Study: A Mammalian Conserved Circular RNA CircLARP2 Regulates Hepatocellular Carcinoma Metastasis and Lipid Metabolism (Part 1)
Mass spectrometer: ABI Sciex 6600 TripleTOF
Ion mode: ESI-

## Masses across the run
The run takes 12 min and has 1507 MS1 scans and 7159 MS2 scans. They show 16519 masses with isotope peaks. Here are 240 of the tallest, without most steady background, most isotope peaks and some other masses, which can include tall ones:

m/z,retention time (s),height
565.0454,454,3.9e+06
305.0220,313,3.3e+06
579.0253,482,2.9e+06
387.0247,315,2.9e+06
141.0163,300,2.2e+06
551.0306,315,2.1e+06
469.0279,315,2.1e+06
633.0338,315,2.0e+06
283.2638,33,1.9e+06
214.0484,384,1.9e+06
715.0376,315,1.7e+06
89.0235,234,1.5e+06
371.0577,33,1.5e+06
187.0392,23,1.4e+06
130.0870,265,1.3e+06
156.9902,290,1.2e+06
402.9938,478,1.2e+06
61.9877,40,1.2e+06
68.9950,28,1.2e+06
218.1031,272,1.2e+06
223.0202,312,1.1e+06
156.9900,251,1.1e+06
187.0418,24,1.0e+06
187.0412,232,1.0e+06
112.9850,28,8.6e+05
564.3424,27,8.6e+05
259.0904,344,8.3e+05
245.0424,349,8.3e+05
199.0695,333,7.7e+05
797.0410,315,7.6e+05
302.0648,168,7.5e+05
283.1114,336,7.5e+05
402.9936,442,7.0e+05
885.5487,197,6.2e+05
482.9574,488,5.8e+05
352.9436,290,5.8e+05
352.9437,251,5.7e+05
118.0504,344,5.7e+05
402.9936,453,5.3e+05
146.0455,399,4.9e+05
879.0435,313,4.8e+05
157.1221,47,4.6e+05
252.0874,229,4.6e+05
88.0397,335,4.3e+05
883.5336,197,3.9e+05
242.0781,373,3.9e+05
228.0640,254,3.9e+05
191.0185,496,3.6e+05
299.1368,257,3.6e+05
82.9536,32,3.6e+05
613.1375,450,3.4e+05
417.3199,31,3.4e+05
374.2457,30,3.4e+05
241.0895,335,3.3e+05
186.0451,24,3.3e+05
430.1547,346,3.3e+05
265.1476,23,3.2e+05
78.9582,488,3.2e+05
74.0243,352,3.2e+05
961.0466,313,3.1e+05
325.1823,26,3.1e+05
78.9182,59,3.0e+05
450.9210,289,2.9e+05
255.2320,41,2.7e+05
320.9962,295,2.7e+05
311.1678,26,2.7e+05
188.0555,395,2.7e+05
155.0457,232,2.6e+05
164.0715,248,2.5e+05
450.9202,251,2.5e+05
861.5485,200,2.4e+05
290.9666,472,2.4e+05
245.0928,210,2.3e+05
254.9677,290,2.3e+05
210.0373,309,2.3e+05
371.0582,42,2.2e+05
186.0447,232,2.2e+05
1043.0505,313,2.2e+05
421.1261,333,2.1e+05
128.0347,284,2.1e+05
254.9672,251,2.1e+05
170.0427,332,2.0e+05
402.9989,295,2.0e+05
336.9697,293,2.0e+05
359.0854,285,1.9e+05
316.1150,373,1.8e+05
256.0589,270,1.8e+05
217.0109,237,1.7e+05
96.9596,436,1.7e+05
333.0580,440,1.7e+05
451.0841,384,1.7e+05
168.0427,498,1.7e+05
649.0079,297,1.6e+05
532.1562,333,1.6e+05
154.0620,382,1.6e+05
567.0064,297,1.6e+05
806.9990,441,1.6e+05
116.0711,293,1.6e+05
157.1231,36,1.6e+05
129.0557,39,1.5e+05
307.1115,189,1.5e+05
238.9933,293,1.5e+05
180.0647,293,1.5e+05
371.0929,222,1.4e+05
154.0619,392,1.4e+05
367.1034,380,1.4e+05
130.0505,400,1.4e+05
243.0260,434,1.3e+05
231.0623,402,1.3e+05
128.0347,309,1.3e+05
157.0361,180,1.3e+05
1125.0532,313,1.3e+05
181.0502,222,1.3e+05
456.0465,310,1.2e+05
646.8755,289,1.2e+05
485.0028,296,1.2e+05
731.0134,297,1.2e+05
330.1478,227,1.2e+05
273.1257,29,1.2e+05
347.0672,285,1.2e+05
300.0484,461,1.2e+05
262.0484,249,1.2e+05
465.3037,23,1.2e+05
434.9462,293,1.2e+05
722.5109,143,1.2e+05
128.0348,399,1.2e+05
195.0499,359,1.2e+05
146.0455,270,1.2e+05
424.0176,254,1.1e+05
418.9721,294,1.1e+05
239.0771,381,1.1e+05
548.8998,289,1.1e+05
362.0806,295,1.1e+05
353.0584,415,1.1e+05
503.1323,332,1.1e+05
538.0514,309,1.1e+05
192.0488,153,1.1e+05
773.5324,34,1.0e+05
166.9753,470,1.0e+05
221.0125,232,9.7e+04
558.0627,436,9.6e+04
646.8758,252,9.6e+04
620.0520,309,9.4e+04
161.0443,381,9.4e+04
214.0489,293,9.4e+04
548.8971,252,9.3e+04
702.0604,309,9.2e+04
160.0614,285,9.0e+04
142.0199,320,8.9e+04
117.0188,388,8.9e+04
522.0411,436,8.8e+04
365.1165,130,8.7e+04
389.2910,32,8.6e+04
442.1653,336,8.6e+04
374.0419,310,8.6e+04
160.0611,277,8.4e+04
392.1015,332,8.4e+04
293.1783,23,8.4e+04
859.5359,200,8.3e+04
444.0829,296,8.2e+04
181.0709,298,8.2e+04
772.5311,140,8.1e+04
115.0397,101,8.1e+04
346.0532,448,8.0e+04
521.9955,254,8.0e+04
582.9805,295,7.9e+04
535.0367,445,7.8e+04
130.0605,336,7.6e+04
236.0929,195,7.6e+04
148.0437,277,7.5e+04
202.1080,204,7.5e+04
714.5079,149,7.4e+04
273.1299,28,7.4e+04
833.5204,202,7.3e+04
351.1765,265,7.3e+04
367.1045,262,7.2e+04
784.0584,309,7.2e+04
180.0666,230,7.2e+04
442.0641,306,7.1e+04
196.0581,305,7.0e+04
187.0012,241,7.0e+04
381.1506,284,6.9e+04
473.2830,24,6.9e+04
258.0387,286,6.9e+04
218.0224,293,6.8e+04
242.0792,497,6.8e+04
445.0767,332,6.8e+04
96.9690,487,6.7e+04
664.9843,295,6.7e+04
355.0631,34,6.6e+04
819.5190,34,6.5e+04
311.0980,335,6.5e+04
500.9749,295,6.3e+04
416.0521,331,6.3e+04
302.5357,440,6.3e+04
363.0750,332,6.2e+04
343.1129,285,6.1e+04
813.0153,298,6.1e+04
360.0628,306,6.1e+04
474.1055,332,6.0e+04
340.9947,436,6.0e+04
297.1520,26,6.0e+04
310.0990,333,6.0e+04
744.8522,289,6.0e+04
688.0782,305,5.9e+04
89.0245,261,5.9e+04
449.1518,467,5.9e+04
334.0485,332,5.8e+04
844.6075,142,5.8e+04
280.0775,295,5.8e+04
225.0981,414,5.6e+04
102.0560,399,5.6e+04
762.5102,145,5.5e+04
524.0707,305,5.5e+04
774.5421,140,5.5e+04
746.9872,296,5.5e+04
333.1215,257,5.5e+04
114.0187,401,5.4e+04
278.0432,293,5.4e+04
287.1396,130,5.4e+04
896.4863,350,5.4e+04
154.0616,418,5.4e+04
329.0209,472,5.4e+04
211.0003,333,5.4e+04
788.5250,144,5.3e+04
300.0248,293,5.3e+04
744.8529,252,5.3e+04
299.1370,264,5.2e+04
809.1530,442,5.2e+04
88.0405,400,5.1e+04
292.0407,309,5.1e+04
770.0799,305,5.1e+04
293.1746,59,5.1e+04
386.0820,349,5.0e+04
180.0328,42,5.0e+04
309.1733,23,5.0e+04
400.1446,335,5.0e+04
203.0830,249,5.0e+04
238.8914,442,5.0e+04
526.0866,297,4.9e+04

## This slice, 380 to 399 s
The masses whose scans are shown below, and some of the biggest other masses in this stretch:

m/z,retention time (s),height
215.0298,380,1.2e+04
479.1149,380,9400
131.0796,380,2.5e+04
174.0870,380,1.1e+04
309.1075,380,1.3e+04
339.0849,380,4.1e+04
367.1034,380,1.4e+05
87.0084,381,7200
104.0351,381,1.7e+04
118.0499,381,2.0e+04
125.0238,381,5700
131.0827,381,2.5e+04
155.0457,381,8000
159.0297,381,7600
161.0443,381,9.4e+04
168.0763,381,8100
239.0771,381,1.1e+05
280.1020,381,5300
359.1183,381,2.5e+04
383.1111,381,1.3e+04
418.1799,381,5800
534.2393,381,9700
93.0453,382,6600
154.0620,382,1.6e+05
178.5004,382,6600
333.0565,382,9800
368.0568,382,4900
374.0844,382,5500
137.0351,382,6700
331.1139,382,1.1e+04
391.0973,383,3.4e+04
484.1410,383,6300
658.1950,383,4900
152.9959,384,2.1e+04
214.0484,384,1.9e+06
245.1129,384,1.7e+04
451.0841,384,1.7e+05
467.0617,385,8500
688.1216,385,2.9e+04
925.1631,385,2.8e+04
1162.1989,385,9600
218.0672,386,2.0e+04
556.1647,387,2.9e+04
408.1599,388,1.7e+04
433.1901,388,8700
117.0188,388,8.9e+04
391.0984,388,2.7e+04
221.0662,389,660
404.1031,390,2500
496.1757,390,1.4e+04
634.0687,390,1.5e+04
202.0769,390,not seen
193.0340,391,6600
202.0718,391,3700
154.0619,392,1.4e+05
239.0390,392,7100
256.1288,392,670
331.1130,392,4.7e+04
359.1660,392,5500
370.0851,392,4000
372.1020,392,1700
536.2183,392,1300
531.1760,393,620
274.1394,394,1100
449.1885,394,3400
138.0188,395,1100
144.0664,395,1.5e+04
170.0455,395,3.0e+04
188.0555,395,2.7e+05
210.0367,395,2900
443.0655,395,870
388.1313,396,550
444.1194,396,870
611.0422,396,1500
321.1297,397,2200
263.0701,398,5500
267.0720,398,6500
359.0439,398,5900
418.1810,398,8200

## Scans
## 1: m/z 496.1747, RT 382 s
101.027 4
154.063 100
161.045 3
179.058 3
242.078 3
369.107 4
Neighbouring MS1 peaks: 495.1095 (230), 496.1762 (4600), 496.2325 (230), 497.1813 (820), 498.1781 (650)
Candidate ion formulas, none certain: C22H30N3O8S- 0.11. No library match.

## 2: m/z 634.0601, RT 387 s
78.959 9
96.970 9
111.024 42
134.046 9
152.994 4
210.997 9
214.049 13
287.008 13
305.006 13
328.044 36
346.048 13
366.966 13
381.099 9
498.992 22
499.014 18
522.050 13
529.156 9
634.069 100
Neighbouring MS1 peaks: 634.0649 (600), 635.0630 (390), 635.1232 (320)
No confident formula. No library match.

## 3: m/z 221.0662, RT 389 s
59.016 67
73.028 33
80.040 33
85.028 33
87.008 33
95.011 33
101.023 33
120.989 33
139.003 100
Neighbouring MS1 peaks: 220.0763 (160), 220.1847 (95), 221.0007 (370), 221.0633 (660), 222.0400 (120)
Ion formula probably C8H13O7-. The spectrum may be mixed.
Ranked candidates for C8H14O7 [M-H]-:
  14% 6-O-Acetylglucose, CC(=O)OCC(O)C(O)C(O)C(O)C=O
  9% CC(=O)OCC1OC(O)C(O)C(O)C1O
  4% CC1(C(=O)O)OC(C(O)CO)C(O)C1O
  3% CC(=O)C1(O)OC(C(O)CO)C(O)C1O
  70% something else

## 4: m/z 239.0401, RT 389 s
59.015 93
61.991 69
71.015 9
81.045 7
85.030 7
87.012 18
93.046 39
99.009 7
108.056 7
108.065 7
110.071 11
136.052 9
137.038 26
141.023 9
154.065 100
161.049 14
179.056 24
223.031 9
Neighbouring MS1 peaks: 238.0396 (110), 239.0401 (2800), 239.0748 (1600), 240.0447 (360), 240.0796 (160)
The ion is C7H11O9-. This ion alone may not settle the call. Much of the strong signal is not assigned to this ion.

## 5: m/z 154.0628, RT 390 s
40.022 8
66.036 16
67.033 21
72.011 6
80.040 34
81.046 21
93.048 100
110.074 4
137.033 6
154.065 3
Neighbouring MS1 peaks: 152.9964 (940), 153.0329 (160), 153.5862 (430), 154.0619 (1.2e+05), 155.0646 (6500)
Ion formula probably C6H8N3O2-. This spectrum alone may not be enough to confirm it. Much of the strong signal is not assigned to this ion.

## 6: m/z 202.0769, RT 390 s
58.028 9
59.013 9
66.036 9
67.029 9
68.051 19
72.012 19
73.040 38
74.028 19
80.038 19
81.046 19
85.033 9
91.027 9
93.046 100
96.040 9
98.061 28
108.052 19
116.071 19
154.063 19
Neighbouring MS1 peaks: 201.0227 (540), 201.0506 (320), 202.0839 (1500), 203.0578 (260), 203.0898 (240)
Fragments with one fitting formula: 81.046 C4H5N2-, 73.040 C2H5N2O-, 68.051 C4H6N-, 67.029 C3H3N2-. Candidate ion formulas, none certain: C6H12N5OS- 0.18. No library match.

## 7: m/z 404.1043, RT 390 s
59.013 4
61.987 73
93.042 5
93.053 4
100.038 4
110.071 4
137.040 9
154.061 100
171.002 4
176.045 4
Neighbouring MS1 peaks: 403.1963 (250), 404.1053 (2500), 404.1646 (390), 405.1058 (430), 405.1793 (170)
No confident formula. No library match.

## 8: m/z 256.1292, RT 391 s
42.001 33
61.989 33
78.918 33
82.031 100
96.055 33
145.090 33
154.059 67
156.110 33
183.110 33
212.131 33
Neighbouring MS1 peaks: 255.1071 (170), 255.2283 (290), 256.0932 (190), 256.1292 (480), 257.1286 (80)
Ion formula probably C11H18N3O4-. This ion alone may not settle the call. The spectrum may be mixed.

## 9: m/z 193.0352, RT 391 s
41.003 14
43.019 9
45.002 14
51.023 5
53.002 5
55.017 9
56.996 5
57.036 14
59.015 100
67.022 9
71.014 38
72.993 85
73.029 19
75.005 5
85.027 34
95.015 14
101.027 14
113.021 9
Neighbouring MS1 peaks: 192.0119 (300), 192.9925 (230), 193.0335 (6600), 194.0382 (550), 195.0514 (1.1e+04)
The ion is C6H9O7-.

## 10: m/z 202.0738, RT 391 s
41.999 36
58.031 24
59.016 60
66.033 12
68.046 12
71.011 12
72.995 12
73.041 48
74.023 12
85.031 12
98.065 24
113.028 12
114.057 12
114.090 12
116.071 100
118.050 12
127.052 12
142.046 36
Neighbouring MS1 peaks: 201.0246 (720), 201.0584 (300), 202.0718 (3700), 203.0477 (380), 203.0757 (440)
The ion is C8H12NO5-. This ion alone may not settle the call. Much of the strong signal is not assigned to this ion.

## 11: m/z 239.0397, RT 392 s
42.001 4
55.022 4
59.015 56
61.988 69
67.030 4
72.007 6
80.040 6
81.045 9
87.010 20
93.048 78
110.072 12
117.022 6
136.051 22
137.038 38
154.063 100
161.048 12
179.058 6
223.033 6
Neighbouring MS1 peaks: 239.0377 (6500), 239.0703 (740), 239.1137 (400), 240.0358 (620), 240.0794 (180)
The ion is C7H11O9-. This ion alone may not settle the call. Much of the strong signal is not assigned to this ion.

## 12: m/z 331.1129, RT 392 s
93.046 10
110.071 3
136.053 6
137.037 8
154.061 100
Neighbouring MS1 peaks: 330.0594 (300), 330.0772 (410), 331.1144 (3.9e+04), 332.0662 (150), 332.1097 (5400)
[2M+Na-2H]- of histidine (C6H9N3O2); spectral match. NC(Cc1cnc[nH]1)C(=O)O

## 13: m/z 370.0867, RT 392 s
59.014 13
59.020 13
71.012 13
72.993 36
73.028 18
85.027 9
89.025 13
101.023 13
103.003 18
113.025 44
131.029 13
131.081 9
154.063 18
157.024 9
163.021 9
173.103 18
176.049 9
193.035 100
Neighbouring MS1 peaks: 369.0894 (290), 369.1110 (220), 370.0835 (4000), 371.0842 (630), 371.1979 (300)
Fragments with one fitting formula: 113.025 C5H5O3-, 103.003 C3H3O4-, 73.028 C3H5O2-, 72.993 C2HO3-, 59.014 C2H3O2-. Often a marker: 113.025 (hexuronic acid or hexose fragment); isomers are possible. No confident formula. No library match.

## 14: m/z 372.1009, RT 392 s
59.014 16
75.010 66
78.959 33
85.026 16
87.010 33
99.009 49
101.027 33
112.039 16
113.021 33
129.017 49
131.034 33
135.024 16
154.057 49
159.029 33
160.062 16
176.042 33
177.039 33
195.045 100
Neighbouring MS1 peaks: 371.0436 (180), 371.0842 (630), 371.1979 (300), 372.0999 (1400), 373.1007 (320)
Fragments with one fitting formula: 99.009 C4H3O3-, 59.014 C2H3O2-. No confident formula. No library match.

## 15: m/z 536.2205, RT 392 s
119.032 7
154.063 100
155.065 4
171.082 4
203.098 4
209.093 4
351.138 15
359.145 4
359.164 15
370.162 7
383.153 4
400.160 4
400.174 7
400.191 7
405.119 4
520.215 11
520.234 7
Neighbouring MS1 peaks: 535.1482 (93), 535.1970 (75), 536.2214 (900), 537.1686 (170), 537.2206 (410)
Candidate ion formulas, none certain: C29H34N3O5S- 0.08. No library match.

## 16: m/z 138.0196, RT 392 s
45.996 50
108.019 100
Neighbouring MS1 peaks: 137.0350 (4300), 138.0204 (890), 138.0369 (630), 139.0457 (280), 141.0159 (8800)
Ion formula probably C6H4NO3-. This ion alone may not settle the call. Much of the strong signal is not assigned to this ion.

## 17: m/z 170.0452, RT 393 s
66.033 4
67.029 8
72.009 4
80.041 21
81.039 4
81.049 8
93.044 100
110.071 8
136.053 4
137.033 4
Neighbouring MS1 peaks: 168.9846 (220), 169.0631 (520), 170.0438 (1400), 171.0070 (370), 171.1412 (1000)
The ion is C7H8NO4-. This ion alone may not settle the call.

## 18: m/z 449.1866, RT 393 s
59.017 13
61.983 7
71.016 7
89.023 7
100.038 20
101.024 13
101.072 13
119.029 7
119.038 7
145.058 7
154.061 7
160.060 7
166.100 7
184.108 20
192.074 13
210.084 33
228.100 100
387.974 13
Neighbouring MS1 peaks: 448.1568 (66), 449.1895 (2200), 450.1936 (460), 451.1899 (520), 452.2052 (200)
Fragments with one fitting formula: 101.072 C4H9N2O-, 101.024 C4H5O3-, 89.023 C3H5O3-. Candidate ion formulas, none certain: C21H29N4O5S- 0.10. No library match.

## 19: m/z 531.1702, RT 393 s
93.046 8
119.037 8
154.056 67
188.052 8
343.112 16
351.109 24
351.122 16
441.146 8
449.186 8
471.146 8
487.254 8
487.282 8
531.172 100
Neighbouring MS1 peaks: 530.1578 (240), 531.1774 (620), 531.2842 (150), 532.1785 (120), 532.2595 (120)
Mass differences fit C2H4O2 to 471.146, C6H12O6 to 351.109. No confident formula. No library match.

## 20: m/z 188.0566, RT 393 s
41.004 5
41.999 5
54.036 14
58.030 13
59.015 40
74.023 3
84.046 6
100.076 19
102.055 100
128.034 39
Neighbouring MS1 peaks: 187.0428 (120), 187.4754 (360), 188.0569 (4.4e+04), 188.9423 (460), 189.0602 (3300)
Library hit: N-acetyl-dl-glutamic acid; C7H11NO5; [M-H]-; CC(O)=NC(CCC(=O)O)C(=O)O.

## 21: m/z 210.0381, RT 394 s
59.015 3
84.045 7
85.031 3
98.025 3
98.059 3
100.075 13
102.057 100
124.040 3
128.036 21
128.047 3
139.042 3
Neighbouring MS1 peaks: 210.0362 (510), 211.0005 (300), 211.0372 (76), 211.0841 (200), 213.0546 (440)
Ion C7H9NNaO5-, likely [M+Na-2H]- of C7H11NO5; structure open. This ion alone may not settle the call.

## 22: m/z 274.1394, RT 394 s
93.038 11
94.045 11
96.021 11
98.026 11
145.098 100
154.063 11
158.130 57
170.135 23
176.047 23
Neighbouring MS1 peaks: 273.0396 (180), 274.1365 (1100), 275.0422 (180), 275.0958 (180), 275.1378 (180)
Mass differences fit C5H7NO3 to 145.098. Ion C11H20N3O5-, likely [M-H]- of C11H21N3O5; structure open. A better scan would help confirm this.

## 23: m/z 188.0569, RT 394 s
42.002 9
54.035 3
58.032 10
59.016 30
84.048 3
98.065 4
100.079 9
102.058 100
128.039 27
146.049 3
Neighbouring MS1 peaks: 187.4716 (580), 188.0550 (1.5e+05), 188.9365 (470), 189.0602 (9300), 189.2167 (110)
The ion is C7H10NO5-. Much of the strong signal is not assigned to this ion.

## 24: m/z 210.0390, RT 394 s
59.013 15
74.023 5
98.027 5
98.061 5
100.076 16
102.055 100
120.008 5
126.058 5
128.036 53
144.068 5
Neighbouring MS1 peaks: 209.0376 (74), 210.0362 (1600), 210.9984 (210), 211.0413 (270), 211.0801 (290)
Ion C7H9NNaO5-, likely [M+Na-2H]- of C7H11NO5; structure open. Likely class: Carboxylic acids and derivatives. This ion alone may not settle the call.

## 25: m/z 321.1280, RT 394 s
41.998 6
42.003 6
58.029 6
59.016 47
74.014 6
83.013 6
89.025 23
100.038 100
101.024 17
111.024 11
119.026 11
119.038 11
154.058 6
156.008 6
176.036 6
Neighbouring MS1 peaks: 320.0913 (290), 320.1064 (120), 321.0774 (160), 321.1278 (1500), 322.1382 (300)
Fragments with one fitting formula: 101.024 C4H5O3-, 58.029 C2H4NO-. No confident formula. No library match.

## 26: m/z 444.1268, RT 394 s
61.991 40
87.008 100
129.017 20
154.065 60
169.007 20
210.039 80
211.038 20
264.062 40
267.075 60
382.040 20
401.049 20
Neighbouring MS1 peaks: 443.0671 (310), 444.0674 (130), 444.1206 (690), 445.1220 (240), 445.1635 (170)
Mass differences fit C6H12O6 to 264.062. Fragments with one fitting formula: 87.008 C3H3O3-. No confident formula. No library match.

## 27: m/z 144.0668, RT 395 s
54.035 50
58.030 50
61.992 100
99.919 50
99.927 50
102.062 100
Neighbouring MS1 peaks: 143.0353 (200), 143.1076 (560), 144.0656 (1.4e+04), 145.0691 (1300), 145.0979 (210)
The ion is C6H10NO3-. Much of the strong signal is not assigned to this ion.

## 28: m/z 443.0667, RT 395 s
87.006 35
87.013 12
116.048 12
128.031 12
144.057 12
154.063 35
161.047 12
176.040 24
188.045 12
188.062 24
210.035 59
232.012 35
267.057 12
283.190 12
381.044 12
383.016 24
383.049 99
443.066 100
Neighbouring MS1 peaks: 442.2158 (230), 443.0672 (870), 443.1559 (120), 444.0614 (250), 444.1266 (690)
No confident formula. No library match.

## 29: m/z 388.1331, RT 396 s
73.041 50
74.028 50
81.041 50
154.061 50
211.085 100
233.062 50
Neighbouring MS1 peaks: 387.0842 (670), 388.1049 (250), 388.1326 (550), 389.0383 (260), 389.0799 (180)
Ion formula probably C13H21F3N3O7-. This ion alone may not settle the call. The spectrum may be mixed.

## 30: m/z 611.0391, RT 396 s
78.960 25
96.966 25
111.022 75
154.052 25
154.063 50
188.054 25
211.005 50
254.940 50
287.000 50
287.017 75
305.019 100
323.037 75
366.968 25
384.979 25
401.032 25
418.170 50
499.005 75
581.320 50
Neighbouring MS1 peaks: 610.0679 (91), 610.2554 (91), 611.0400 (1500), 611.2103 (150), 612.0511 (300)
Ion formula probably C18H21N4O16P2-.

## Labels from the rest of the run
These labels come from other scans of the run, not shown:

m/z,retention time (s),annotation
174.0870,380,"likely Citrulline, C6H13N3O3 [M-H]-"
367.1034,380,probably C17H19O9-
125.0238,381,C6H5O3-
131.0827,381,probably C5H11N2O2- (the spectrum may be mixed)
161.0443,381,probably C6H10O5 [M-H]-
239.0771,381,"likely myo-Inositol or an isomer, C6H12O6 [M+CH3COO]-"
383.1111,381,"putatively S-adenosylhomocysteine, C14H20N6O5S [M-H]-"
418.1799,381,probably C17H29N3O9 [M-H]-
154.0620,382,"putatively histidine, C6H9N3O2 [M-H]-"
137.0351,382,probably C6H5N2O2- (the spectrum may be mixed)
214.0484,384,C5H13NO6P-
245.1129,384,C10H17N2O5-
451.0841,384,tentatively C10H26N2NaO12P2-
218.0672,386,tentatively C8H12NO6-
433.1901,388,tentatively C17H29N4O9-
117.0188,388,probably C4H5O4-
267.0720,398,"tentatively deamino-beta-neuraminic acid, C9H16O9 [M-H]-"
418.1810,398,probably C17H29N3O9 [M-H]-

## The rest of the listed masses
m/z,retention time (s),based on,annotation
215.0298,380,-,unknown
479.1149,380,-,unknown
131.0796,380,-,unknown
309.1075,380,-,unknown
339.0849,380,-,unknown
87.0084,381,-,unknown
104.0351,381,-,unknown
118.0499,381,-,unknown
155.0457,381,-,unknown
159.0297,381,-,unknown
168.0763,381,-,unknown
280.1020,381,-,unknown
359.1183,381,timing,probably [2M-H]- of the molecule that gives 239.0771 (likely myo-Inositol or an isomer)
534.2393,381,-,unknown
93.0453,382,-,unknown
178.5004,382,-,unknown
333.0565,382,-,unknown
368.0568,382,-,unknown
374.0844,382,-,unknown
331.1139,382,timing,probably [2M+Na-2H]- of the molecule that gives 154.0620 (putatively histidine)
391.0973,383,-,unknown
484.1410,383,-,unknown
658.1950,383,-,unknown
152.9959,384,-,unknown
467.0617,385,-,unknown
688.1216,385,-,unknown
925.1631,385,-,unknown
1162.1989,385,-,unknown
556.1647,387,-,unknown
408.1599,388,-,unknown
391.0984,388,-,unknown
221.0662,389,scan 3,tentatively C8H13O7- (the spectrum may be mixed)
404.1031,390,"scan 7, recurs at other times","unknown (perhaps background, or a peak's tail)"
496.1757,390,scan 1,unknown
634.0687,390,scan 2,unknown
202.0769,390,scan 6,unknown
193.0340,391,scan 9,C6H9O7-
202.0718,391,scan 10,probably C8H12NO5- (the spectrum may be mixed)
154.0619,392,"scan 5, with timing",probably [M-H]- of the molecule that gives 331.1130 (putatively histidine)
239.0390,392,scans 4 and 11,probably C7H11O9- (the spectrum may be mixed)
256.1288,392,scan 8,tentatively C11H18N3O4- (the spectrum may be mixed)
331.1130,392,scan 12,"putatively histidine, C6H9N3O2 [2M+Na-2H]-"
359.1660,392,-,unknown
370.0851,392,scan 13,unknown
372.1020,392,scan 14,unknown
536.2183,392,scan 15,unknown
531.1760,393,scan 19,unknown
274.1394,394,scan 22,probably C11H21N3O5 [M-H]-
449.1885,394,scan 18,unknown
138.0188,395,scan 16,tentatively C6H4NO3- (the spectrum may be mixed)
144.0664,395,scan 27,probably C6H10NO3- (the spectrum may be mixed)
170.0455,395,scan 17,probably C7H8NO4-
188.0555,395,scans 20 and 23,"putatively N-acetyl-dl-glutamic acid, C7H11NO5 [M-H]-"
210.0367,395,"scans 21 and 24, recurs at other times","probably C7H11NO5 [M+Na-2H]- (perhaps background, or a peak's tail)"
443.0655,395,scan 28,unknown
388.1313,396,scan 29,tentatively C13H21F3N3O7- (the spectrum may be mixed)
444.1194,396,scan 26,unknown
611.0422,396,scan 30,tentatively C18H21N4O16P2-
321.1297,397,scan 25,unknown
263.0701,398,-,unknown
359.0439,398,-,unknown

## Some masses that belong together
- At 381 s, 2 masses probably come from one molecule, likely myo-Inositol or an isomer (C6H12O6): 239.0771 [M+CH3COO]- and 359.1183 [2M-H]-.
- At 382 s, 2 masses probably come from one molecule, putatively histidine (C6H9N3O2): 154.0620 [M-H]- and 331.1139 [2M+Na-2H]-.
- At 392 s, 2 masses probably come from one molecule, putatively histidine (C6H9N3O2): 331.1130 [2M+Na-2H]- and 154.0619 [M-H]-.